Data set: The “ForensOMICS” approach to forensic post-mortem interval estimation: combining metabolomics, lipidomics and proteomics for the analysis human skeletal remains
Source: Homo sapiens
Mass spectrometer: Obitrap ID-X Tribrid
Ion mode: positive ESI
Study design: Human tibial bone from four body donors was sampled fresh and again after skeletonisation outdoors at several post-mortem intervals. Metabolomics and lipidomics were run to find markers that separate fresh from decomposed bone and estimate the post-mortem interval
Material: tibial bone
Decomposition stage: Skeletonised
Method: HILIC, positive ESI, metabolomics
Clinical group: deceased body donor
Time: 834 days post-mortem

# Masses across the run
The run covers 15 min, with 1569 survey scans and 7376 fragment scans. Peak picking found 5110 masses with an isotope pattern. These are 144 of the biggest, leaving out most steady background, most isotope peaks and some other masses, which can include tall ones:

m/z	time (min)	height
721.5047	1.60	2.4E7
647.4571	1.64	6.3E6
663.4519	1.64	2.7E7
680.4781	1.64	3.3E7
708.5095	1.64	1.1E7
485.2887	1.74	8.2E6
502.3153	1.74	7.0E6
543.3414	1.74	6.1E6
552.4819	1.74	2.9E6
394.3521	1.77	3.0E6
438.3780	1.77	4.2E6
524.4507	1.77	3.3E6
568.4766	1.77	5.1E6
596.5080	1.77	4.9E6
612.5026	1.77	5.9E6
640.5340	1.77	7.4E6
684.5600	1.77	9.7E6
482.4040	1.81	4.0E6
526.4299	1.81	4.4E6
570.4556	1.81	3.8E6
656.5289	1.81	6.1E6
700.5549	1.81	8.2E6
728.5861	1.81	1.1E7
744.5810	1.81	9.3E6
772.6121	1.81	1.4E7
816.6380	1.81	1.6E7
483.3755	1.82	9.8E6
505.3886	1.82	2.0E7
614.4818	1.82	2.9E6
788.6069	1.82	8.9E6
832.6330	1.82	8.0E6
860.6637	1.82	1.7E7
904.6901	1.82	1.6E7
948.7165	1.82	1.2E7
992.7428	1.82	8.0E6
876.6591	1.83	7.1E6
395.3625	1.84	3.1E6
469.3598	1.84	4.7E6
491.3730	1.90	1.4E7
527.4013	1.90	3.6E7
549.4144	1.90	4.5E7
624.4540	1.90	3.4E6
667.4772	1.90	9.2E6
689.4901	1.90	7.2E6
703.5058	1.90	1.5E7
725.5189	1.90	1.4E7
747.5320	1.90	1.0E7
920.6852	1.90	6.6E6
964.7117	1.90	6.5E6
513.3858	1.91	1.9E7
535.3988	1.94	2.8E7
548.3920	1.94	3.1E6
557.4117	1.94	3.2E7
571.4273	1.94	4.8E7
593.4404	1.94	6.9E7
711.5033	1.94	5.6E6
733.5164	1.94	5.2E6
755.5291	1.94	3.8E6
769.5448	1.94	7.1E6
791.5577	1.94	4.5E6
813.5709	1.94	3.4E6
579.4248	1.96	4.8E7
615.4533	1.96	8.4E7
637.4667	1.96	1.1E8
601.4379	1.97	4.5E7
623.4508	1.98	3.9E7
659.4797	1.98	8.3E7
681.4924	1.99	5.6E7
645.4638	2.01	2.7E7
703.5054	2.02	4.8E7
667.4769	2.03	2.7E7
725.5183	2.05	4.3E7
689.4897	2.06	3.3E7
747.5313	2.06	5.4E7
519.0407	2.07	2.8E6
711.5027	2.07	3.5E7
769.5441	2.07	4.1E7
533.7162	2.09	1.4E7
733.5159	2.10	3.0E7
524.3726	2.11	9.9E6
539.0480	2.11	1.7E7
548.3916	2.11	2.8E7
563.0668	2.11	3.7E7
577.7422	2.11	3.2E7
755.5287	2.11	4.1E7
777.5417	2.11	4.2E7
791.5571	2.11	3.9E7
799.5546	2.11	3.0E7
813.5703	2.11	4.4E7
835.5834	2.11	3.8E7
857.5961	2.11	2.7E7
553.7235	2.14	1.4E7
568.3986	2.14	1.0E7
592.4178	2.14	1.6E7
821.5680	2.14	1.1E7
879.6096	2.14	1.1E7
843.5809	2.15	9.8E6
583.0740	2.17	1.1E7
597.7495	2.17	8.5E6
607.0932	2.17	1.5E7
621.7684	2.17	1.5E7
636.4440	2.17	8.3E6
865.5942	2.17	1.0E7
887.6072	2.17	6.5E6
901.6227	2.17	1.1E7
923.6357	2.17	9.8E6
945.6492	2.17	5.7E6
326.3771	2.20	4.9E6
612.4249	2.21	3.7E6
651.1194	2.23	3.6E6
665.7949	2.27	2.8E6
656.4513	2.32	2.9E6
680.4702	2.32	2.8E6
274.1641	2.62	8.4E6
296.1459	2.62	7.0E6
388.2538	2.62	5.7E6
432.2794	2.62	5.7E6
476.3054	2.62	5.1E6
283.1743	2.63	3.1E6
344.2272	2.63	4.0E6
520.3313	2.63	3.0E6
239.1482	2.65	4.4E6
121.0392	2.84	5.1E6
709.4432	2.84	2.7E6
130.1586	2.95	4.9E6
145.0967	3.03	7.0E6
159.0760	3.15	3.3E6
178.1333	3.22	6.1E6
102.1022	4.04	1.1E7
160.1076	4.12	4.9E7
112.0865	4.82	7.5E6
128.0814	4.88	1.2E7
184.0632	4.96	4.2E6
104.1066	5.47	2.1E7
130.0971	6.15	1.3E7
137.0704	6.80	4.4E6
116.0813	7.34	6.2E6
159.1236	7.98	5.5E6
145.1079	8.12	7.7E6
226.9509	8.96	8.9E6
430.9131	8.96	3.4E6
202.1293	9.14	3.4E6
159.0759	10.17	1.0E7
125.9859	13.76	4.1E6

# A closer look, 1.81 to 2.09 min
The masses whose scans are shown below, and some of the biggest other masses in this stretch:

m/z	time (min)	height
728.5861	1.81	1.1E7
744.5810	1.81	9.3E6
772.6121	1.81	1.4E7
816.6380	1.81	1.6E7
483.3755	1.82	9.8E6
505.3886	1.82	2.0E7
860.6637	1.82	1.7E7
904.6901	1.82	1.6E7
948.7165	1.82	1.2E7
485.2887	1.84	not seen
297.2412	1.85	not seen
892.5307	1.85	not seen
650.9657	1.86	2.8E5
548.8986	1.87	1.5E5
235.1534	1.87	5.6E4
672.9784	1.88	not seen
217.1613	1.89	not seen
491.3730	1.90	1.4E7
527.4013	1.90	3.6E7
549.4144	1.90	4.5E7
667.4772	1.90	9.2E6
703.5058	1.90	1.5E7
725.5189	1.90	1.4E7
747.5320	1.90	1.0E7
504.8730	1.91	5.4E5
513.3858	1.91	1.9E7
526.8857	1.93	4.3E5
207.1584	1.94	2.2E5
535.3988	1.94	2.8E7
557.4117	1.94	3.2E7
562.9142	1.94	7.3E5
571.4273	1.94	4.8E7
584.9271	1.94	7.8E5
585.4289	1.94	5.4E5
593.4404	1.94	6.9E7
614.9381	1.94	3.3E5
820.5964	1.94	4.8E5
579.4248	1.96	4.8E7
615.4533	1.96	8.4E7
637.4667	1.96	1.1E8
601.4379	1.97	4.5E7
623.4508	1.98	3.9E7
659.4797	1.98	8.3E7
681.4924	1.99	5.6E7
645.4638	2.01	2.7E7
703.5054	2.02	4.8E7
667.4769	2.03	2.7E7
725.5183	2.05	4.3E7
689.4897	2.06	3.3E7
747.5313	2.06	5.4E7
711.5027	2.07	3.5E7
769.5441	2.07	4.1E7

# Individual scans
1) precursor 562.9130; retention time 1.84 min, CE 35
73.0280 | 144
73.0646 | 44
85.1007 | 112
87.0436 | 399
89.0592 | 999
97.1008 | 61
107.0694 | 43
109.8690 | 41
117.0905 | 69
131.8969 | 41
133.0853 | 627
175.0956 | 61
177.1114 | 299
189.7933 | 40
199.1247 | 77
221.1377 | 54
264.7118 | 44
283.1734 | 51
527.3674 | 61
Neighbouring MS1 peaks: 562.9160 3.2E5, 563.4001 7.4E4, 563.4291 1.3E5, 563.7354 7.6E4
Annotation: Unassigned.

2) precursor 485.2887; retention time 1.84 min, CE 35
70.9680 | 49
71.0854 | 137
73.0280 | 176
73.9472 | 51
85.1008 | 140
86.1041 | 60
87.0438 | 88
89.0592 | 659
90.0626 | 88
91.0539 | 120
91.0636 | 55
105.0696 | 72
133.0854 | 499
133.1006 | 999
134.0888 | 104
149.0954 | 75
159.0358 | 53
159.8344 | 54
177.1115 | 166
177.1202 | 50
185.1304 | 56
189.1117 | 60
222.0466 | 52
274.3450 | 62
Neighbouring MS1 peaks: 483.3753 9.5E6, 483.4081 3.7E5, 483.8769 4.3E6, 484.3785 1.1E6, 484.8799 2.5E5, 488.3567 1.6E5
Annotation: [M+H]+ of C29H40O6; best candidate, uncertain: CCCc1ccc(C2OC(C(O)CO)C3OC(c4ccc(CCC)cc4)OC(CCC)C3O2)cc1. Estimated probability 0.65. Likely class: Benzene and substituted derivatives.
Peak assignments: 71.0854: C5H11+; 73.0280: C3H5O2+; 85.1008: C6H13+; 87.0438: C4H7O2+; 91.0539: C7H7+; 105.0696: C8H9+; 133.1006: C10H13+; 149.0954: C10H13O+; 189.1117: C9H17O4+
Candidates for C29H40O6 [M+H]+, with the chance of each: CCCc1ccc(C2OC(C(O)CO)C3OC(c4ccc(CCC)cc4)OC(CCC)C3O2)cc1: 0.65; not listed: 0.35

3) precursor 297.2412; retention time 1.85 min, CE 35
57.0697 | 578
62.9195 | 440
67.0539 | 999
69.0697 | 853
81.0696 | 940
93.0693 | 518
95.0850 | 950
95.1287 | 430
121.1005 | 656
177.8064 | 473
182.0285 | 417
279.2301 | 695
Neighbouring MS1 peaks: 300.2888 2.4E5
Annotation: Ion formula C18H33O3+; adduct and structure open. Estimated probability 0.99.
Peak assignments: 57.0697: C4H9+; 67.0539: C5H7+; 69.0697: C5H9+; 81.0696: C6H9+; 93.0693: C7H9+; 95.0850: C7H11+; 121.1005: C9H13+; 279.2301: C18H31O2+ loss of H2O

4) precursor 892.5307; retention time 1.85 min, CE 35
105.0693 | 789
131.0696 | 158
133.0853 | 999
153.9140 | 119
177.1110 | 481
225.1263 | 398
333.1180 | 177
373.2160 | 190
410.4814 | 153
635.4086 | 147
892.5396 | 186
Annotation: Not annotated.

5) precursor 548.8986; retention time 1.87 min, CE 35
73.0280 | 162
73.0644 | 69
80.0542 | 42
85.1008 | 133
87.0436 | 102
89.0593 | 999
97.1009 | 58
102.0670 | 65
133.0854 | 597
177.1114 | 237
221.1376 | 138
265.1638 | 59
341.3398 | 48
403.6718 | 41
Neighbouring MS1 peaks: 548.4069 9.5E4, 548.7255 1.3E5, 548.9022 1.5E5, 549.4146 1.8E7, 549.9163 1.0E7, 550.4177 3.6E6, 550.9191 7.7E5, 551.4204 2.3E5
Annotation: Unassigned. The spectrum may be mixed.

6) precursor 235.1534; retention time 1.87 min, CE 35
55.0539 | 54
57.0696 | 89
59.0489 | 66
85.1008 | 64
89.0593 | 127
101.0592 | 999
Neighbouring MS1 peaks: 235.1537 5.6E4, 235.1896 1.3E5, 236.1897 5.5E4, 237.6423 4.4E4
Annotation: Ion C11H23O5+, likely [M+H]+ of C11H22O5; structure open. Estimated probability 0.95.
Peak assignments: 55.0539: C4H7+; 57.0696: C4H9+; 59.0489: C3H7O+; 85.1008: C6H13+; 89.0593: C4H9O2+; 101.0592: C5H9O2+

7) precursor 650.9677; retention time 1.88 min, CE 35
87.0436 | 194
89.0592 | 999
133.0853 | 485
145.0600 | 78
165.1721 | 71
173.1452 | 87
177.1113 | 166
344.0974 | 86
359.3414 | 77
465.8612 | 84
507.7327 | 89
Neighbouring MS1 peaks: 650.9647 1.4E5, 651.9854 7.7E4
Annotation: No confident match or formula.

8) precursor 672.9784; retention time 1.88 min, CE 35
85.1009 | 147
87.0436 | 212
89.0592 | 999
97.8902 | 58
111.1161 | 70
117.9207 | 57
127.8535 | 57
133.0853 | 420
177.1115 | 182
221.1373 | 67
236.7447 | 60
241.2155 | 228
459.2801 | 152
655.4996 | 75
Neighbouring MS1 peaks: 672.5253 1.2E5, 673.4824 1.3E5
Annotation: Unassigned.

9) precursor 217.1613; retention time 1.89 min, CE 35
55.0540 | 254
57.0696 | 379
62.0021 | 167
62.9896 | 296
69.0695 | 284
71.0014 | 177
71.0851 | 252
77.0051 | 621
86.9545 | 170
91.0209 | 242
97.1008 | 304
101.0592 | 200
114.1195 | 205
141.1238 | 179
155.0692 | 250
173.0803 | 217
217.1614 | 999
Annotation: Ion C12H25OS+, likely [M+H]+ of C12H24OS; structure open. This scan alone may not settle the call. Estimated probability 0.88.
Peak assignments: 55.0540: C4H7+; 57.0696: C4H9+; 62.9896: CH3OS+; 69.0695: C5H9+; 71.0851: C5H11+; 77.0051: C2H5OS+; 91.0209: C3H7OS+; 97.1008: C7H13+; 217.1614: C12H25OS+ precursor

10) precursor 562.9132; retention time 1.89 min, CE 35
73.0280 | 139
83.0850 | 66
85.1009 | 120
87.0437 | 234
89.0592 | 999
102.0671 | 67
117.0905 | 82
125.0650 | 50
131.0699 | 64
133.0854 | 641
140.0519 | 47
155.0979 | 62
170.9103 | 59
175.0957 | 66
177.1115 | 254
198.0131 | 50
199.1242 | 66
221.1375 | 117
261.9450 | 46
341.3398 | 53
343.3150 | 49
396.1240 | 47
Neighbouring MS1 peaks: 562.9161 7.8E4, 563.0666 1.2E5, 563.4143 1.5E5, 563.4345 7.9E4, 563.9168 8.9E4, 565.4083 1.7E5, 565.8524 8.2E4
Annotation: Unknown. The spectrum may be mixed.

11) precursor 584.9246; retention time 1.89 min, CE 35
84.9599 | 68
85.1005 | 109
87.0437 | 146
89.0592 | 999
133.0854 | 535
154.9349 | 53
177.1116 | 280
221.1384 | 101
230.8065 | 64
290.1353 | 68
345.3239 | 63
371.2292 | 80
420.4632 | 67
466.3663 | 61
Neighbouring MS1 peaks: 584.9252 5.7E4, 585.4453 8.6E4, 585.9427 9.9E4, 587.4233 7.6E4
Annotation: Likely multiply charged ion. Another ion of the same compound would help confirm this. Estimated probability 0.90. The spectrum may be mixed.

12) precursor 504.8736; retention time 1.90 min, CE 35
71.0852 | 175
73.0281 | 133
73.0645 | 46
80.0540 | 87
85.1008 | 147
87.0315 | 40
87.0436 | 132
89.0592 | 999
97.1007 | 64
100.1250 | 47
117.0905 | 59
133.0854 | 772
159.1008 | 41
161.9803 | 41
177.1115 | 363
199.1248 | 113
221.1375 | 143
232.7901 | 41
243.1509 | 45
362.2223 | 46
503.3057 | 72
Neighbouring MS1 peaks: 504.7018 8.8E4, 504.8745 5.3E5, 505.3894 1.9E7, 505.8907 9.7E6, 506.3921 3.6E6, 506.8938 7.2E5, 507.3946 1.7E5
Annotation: Not annotated. The spectrum may be mixed.

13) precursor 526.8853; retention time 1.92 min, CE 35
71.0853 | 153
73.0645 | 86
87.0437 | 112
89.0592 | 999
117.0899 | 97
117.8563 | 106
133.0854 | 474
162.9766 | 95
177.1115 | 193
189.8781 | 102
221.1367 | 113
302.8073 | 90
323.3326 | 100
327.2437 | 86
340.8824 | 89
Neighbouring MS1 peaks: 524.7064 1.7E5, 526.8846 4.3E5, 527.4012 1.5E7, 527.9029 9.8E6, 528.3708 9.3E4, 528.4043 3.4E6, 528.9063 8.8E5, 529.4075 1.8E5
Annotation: Unknown. The spectrum may be mixed.

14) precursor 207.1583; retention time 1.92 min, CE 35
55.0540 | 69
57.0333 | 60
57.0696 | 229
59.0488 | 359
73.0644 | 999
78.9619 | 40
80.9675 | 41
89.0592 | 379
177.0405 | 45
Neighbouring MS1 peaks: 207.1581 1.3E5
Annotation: Ion C10H23O4+, likely [M+H]+ of C10H22O4; structure open. Estimated probability 0.98. Likely class: Organooxygen compounds.
Peak assignments: 55.0540: C4H7+; 57.0333: C3H5O+; 57.0696: C4H9+; 59.0488: C3H7O+; 73.0644: C4H9O+; 89.0592: C4H9O2+
Candidates for C10H22O4 [M+H]+, with the chance of each: COCC(C)OCC(C)OCC(C)O: 0.23; 3-[3-(3-methoxypropoxy)propoxy]propan-1-ol, COCCCOCCCOCCCO: 0.05; 1-[1-(2-methoxypropoxy)propan-2-yloxy]propan-2-ol, COC(C)COCC(C)OCC(C)O: 0.03; not listed: 0.69

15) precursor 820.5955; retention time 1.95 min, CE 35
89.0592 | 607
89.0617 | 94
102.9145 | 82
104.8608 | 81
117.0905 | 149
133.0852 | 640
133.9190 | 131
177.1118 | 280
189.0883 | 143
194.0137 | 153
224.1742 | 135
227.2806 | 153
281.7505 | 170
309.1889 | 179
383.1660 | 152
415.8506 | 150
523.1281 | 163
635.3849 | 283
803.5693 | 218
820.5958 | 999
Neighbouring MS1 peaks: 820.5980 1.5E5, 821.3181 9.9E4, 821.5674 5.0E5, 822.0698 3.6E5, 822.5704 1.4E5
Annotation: Losses from the precursor: NH3 to 803.5693.

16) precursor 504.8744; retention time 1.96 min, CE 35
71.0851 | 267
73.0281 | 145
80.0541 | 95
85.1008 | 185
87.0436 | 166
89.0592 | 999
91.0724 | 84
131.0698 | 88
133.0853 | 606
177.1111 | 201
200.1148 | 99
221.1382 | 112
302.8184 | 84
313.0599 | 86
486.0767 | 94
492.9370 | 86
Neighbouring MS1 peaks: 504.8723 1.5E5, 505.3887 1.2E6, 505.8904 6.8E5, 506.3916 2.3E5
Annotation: Unassigned. The spectrum may be mixed.

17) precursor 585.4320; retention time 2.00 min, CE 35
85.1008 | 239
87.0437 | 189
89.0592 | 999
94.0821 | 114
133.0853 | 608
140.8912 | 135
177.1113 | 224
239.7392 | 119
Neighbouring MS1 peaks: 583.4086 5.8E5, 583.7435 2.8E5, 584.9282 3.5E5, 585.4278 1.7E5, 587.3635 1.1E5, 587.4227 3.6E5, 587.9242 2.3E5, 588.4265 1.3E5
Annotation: Ranked ion formulas (unconfirmed): C31H62NaO8+ 0.51. The first would be C31H62O8 as [M+Na]+. Under C31H62NaO8+: fragments: 87.0437 C4H7O2+, 85.1008 C6H13+. The spectrum may be mixed.

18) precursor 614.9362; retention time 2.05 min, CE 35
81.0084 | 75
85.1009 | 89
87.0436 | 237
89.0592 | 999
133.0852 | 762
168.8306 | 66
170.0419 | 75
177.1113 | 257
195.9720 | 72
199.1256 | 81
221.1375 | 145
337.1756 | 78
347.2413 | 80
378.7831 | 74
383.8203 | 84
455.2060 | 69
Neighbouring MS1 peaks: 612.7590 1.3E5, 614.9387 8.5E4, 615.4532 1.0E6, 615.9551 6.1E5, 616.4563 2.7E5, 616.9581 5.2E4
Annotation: No annotation. The spectrum may be mixed.

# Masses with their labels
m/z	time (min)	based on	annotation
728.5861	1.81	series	likely an ethoxylated polymer, one of a series 44.026 Da apart in neutral mass
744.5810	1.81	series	likely an ethoxylated polymer, one of a series 44.026 Da apart in neutral mass
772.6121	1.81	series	likely an ethoxylated polymer, one of a series 44.026 Da apart in neutral mass
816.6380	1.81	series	likely an ethoxylated polymer, one of a series 44.026 Da apart in neutral mass
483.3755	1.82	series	likely an ethoxylated polymer, one of a series 44.026 Da apart in neutral mass
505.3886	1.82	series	likely an ethoxylated polymer, one of a series 44.026 Da apart in neutral mass
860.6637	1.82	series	likely an ethoxylated polymer, one of a series 44.026 Da apart in neutral mass
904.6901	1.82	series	likely an ethoxylated polymer, one of a series 44.026 Da apart in neutral mass
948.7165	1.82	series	likely an ethoxylated polymer, one of a series 44.026 Da apart in neutral mass
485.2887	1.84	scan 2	tentatively CCCc1ccc(C2OC(C(O)CO)C3OC(c4ccc(CCC)cc4)OC(CCC)C3O2)cc1, C29H40O6 [M+H]+ (not in the survey scan, so doubtful)
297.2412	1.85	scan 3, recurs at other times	C18H33O3+ (not in the survey scan, so doubtful) (perhaps background, or a peak's tail)
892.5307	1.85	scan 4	unknown
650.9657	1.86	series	likely an ethoxylated polymer, one of a series 44.026 Da apart in neutral mass
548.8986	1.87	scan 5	unknown
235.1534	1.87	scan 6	probably C11H22O5 [M+H]+
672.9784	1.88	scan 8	unknown
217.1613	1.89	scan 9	probably C12H24OS [M+H]+ (not in the survey scan, so doubtful)
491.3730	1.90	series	likely an ethoxylated polymer, one of a series 44.026 Da apart in neutral mass
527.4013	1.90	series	likely an ethoxylated polymer, one of a series 44.026 Da apart in neutral mass
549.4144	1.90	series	likely an ethoxylated polymer, one of a series 44.026 Da apart in neutral mass
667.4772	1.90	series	likely an ethoxylated polymer, one of a series 44.026 Da apart in neutral mass
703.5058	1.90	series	likely an ethoxylated polymer, one of a series 44.026 Da apart in neutral mass
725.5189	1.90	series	likely an ethoxylated polymer, one of a series 44.026 Da apart in neutral mass
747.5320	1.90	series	likely an ethoxylated polymer, one of a series 44.026 Da apart in neutral mass
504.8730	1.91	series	likely an ethoxylated polymer, one of a series 44.026 Da apart in neutral mass
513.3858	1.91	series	likely an ethoxylated polymer, one of a series 44.026 Da apart in neutral mass
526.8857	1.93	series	likely an ethoxylated polymer, one of a series 44.026 Da apart in neutral mass
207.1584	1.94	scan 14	probably C10H22O4 [M+H]+
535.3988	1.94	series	likely an ethoxylated polymer, one of a series 44.026 Da apart in neutral mass
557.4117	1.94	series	likely an ethoxylated polymer, one of a series 44.026 Da apart in neutral mass
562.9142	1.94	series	likely an ethoxylated polymer, one of a series 44.026 Da apart in neutral mass
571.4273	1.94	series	likely an ethoxylated polymer, one of a series 44.026 Da apart in neutral mass
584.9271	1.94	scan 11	probably a multiply charged ion, in a PEG-type series, so probably a contaminant
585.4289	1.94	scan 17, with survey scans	probably an isotope peak of 584.9271
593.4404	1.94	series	likely an ethoxylated polymer, one of a series 44.026 Da apart in neutral mass
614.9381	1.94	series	likely an ethoxylated polymer, one of a series 44.026 Da apart in neutral mass
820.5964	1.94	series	likely an ethoxylated polymer, one of a series 44.026 Da apart in neutral mass
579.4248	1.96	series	likely an ethoxylated polymer, one of a series 44.026 Da apart in neutral mass
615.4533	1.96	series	likely an ethoxylated polymer, one of a series 44.026 Da apart in neutral mass
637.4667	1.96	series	likely an ethoxylated polymer, one of a series 44.026 Da apart in neutral mass
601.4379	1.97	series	likely an ethoxylated polymer, one of a series 44.026 Da apart in neutral mass
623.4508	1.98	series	likely an ethoxylated polymer, one of a series 44.026 Da apart in neutral mass
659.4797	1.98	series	likely an ethoxylated polymer, one of a series 44.026 Da apart in neutral mass
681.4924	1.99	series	likely an ethoxylated polymer, one of a series 44.026 Da apart in neutral mass
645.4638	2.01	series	likely an ethoxylated polymer, one of a series 44.026 Da apart in neutral mass
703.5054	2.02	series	likely an ethoxylated polymer, one of a series 44.026 Da apart in neutral mass
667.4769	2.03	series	likely an ethoxylated polymer, one of a series 44.026 Da apart in neutral mass
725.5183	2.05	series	likely an ethoxylated polymer, one of a series 44.026 Da apart in neutral mass
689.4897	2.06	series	likely an ethoxylated polymer, one of a series 44.026 Da apart in neutral mass
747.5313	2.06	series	likely an ethoxylated polymer, one of a series 44.026 Da apart in neutral mass
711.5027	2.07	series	likely an ethoxylated polymer, one of a series 44.026 Da apart in neutral mass
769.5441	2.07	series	likely an ethoxylated polymer, one of a series 44.026 Da apart in neutral mass